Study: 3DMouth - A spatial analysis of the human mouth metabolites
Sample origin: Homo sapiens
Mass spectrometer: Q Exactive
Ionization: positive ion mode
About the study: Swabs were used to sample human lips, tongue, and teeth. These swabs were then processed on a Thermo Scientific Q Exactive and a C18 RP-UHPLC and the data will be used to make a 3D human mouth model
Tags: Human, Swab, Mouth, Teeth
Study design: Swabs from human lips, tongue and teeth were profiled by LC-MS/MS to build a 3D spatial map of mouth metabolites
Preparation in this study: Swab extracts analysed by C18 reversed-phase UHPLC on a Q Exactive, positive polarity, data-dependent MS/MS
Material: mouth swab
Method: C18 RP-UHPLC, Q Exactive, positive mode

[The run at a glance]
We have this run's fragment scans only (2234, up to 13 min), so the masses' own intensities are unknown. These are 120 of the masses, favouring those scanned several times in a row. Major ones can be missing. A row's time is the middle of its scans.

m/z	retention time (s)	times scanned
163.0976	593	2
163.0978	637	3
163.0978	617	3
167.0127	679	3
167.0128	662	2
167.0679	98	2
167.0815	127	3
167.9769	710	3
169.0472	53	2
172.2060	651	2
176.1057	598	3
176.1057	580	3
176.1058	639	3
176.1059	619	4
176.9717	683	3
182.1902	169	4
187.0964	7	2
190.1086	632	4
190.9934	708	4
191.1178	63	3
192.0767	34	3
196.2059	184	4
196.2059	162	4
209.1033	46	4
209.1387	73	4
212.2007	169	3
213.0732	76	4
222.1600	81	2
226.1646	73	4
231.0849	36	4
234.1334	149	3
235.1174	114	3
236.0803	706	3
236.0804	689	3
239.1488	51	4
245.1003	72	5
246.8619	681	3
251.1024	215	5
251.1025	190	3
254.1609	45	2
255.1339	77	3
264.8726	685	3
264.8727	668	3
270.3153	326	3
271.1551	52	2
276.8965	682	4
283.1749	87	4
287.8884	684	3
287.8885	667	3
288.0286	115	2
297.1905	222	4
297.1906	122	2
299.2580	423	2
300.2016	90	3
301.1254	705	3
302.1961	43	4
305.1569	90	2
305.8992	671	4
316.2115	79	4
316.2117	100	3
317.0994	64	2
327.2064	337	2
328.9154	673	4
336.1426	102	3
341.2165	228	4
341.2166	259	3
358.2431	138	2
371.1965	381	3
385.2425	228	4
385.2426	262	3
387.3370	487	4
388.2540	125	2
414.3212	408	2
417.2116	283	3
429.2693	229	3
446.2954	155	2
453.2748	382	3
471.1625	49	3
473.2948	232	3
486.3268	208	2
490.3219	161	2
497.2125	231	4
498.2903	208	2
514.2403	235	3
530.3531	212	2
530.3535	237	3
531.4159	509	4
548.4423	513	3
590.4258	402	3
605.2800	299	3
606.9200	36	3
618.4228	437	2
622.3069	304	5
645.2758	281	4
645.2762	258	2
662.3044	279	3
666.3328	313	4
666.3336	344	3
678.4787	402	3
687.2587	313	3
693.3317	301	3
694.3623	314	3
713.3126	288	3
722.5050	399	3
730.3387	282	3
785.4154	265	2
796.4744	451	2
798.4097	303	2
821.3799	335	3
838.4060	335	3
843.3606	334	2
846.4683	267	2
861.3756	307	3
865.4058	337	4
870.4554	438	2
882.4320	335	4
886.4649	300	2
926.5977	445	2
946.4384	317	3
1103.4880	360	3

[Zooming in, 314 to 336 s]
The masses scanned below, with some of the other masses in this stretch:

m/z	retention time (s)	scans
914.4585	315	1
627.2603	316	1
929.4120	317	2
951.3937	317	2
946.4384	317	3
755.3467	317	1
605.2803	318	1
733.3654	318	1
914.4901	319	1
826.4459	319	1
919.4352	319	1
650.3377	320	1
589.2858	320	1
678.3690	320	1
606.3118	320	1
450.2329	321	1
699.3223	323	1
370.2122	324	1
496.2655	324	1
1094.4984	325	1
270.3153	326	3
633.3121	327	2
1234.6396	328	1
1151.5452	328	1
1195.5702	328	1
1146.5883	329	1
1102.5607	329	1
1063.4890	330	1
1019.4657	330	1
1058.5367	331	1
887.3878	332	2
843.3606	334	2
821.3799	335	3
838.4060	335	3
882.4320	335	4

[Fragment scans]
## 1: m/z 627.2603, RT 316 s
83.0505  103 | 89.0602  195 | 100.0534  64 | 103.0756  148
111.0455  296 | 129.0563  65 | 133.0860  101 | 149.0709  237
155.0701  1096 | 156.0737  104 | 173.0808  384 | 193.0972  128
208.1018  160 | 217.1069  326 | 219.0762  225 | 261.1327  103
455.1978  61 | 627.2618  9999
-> Tentative composition C28H44NaO14+. Another ion of the same compound would help confirm this.
Annotated peaks: 83.0505 C5H7O+; 89.0602 C4H9O2+; 103.0756 C5H11O2+; 217.1069 C10H17O5+; 627.2618 C28H44NaO14+ (precursor)

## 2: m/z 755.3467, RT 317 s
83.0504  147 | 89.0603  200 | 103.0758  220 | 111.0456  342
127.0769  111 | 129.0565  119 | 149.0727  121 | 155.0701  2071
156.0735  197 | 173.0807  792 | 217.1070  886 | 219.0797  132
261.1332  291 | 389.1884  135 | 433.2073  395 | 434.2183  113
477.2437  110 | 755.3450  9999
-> By mass alone: 89.0603 C4H9O2+, 83.0504 C5H7O+.

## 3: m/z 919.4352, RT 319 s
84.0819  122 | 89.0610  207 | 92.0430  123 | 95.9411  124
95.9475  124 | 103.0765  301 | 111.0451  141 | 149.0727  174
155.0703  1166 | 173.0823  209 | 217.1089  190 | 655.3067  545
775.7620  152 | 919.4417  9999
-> By mass alone: 111.0451 C6H7O2+, 103.0765 C5H11O2+, 89.0610 C4H9O2+, 84.0819 C5H10N+. Often a marker: 89.0610 (polyethylene glycol unit); isomers are possible.

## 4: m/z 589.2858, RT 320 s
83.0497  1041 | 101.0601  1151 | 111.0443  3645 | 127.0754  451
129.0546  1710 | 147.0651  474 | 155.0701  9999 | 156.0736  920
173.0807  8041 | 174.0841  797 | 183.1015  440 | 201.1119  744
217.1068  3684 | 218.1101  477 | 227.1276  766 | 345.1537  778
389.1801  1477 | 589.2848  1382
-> Tentative composition C28H45O13+.
Annotated peaks: 83.0497 C5H7O+; 101.0601 C5H9O2+; 111.0443 C6H7O2+; 127.0754 C7H11O2+; 129.0546 C6H9O3+; 147.0651 C6H11O4+; 183.1015 C10H15O3+; 201.1119 C10H17O4+; 217.1068 C10H17O5+; 227.1276 C12H19O4+; 345.1537 C16H25O8+; 389.1801 C18H29O9+; 589.2848 C28H45O13+ (precursor)

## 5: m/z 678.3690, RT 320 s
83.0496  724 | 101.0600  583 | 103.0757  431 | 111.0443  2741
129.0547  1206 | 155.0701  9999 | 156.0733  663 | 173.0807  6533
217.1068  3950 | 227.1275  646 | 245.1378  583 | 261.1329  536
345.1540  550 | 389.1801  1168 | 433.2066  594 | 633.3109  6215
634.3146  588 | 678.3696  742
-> Formula candidates: C32H56NO14+ 0.39. Neutral losses: C2H7N to 633.3109.

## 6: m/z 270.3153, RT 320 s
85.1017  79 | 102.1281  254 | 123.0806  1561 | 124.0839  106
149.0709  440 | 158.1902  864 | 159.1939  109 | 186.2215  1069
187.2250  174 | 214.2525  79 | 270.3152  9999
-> Composition C18H40N+; not identified further. Likely class: Organonitrogen compounds.
Annotated peaks: 85.1017 C6H13+; 102.1281 C6H16N+; 158.1902 C10H24N+; 186.2215 C12H28N+ (C6H12 lost); 214.2525 C14H32N+ (C4H8 lost); 270.3152 C18H40N+ (precursor)

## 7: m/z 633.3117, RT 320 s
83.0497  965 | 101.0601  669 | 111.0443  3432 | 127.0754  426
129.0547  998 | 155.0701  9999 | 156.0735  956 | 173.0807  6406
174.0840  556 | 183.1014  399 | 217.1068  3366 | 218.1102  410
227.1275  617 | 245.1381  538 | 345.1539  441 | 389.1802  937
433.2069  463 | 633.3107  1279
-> Tentative composition C30H49O14+.
Annotated peaks: 83.0497 C5H7O+; 101.0601 C5H9O2+; 111.0443 C6H7O2+; 127.0754 C7H11O2+; 129.0547 C6H9O3+; 217.1068 C10H17O5+; 227.1275 C12H19O4+; 245.1381 C12H21O5+; 345.1539 C16H25O8+; 389.1802 C18H29O9+; 433.2069 C20H33O10+; 633.3107 C30H49O14+ (precursor)

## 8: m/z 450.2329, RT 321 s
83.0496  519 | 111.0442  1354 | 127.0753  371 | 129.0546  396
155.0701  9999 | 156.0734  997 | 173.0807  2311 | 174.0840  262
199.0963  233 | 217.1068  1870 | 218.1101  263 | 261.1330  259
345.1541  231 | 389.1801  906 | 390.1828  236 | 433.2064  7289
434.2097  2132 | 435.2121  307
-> [M+NH4]+ of C20H32O10, probably 1,4,7,14,17,20-hexaoxacyclohexacosane-8,13,21,26-tetrone, O=C1CCCCC(=O)OCCOCCOC(=O)CCCCC(=O)OCCOCCO1. Likely class: Carboxylic acids and derivatives.
Annotated peaks: 83.0496 C5H7O+; 111.0442 C6H7O2+; 217.1068 C10H17O5+; 389.1801 C18H29O9+ (C2H7NO lost); 433.2064 C20H33O10+ (NH3 lost)
Ranked candidates for C20H32O10 [M+NH4]+: 1,4,7,14,17,20-hexaoxacyclohexacosane-8,13,21,26-tetrone, O=C1CCCCC(=O)OCCOCCOC(=O)CCCCC(=O)OCCOCCO1 0.74; other 0.26

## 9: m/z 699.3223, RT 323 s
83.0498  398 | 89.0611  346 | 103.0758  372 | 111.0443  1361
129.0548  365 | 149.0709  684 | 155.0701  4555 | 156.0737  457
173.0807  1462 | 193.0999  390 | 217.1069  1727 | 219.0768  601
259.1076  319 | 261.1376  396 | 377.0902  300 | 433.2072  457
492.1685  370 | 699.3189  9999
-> By mass alone: 89.0611 C4H9O2+, 83.0498 C5H7O+.

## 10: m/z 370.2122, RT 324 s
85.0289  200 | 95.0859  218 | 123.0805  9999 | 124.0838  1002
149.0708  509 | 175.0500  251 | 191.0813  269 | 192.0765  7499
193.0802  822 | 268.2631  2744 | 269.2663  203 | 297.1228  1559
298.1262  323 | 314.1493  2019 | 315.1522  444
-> Ion C21H28N3O3+, likely [M+H]+ of C21H27N3O3; structure open.
Annotated peaks: 123.0805 C8H11O+; 149.0708 C8H9N2O+; 192.0765 C9H10N3O2+; 297.1228 C17H17N2O3+ (C4H11N lost); 314.1493 C17H20N3O3+ (C4H8 lost)

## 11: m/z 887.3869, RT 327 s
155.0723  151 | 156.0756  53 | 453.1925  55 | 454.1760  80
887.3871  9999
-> Tentative composition C40H64NaO20+. A better scan would help confirm this.

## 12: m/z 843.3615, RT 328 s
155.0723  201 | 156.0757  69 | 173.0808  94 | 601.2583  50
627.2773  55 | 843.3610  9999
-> Composition C38H60NaO19+; not identified further. Another ion of the same compound would help confirm this.

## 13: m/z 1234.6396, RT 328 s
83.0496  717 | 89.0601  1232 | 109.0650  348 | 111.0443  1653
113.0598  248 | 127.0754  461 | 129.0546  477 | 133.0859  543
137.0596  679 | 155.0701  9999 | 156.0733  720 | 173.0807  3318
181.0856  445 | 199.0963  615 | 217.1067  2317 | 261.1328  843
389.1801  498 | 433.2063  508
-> Tentative composition C56H100NO28+. Another ion of the same compound would help confirm this.
Annotated peaks: 83.0496 C5H7O+; 89.0601 C4H9O2+; 111.0443 C6H7O2+; 127.0754 C7H11O2+; 129.0546 C6H9O3+; 137.0596 C8H9O2+; 181.0856 C10H13O3+; 199.0963 C10H15O4+; 217.1067 C10H17O5+; 261.1328 C12H21O6+; 389.1801 C18H29O9+; 433.2063 C20H33O10+

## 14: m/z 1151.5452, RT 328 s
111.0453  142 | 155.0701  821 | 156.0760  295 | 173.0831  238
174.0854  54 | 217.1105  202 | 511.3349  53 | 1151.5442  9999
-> Tentative composition C52H88NaO26+. Another ion of the same compound would help confirm this.
Annotated peaks: 111.0453 C6H7O2+; 1151.5442 C52H88NaO26+ (precursor)

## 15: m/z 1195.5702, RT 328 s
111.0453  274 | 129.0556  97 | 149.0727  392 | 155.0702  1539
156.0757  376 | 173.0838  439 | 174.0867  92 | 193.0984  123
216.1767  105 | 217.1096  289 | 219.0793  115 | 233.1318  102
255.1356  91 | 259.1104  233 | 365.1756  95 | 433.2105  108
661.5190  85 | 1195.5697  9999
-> By mass alone: 129.0556 C6H9O3+, 111.0453 C6H7O2+.

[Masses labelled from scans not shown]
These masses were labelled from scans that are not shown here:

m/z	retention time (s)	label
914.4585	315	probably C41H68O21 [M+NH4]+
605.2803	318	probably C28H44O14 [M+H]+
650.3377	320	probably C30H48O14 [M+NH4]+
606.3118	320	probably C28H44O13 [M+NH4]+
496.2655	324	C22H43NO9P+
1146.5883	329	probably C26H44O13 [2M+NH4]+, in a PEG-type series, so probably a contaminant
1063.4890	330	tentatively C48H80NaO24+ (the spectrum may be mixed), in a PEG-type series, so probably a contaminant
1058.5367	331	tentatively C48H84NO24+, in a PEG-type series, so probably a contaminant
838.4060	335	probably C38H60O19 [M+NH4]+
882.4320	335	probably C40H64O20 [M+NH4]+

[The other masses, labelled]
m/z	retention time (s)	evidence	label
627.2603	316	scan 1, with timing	probably [M+Na]+ of the molecule that gives 605.2803 (C28H44O14)
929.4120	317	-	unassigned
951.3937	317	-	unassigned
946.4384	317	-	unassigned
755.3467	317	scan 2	unassigned
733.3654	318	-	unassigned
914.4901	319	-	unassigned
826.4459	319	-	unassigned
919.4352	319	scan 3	unassigned
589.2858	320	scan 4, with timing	probably [M+H]+ of the molecule that gives 606.3118 (C28H44O13)
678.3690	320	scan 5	unassigned
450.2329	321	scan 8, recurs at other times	likely 1,4,7,14,17,20-hexaoxacyclohexacosane-8,13,21,26-tetrone, C20H32O10 [M+NH4]+, usually a lab contaminant (perhaps background, or a peak's tail)
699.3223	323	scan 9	unassigned
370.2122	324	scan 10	probably C21H27N3O3 [M+H]+
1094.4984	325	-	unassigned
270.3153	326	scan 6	C18H40N+
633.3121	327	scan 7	tentatively C30H49O14+
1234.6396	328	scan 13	tentatively C56H100NO28+, in a PEG-type series, so probably a contaminant
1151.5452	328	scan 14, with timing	probably [2M+Na]+ of the molecule that gives 1146.5883 (C26H44O13), in a PEG-type series, so probably a contaminant
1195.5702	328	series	likely a PEG-type polymer or detergent, one of a series with steps of C2H4O
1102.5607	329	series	likely a PEG-type polymer or detergent, one of a series with steps of C2H4O
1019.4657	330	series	likely a PEG-type polymer or detergent, one of a series with steps of C2H4O
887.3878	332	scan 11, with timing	probably [M+Na]+ of the molecule that gives 882.4320 (C40H64O20)
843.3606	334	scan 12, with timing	probably [M+Na]+ of the molecule that gives 838.4060 (C38H60O19)
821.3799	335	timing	probably [M+H]+ of the molecule that gives 838.4060 (C38H60O19)

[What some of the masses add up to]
- At 318 s, 2 masses probably come from one molecule, C28H44O14: 605.2803 [M+H]+ and 627.2603 [M+Na]+.
- At 320 s, 2 masses probably come from one molecule, C28H44O13: 606.3118 [M+NH4]+ and 589.2858 [M+H]+.
- At 329 s, 2 masses probably come from one molecule, C26H44O13, in a PEG-type series, so probably a contaminant: 1146.5883 [2M+NH4]+ and 1151.5452 [2M+Na]+.
- At 335 s, 3 masses probably come from one molecule, C38H60O19: 838.4060 [M+NH4]+, 821.3799 [M+H]+ and 843.3606 [M+Na]+.
- At 335 s, 2 masses probably come from one molecule, C40H64O20: 882.4320 [M+NH4]+ and 887.3878 [M+Na]+.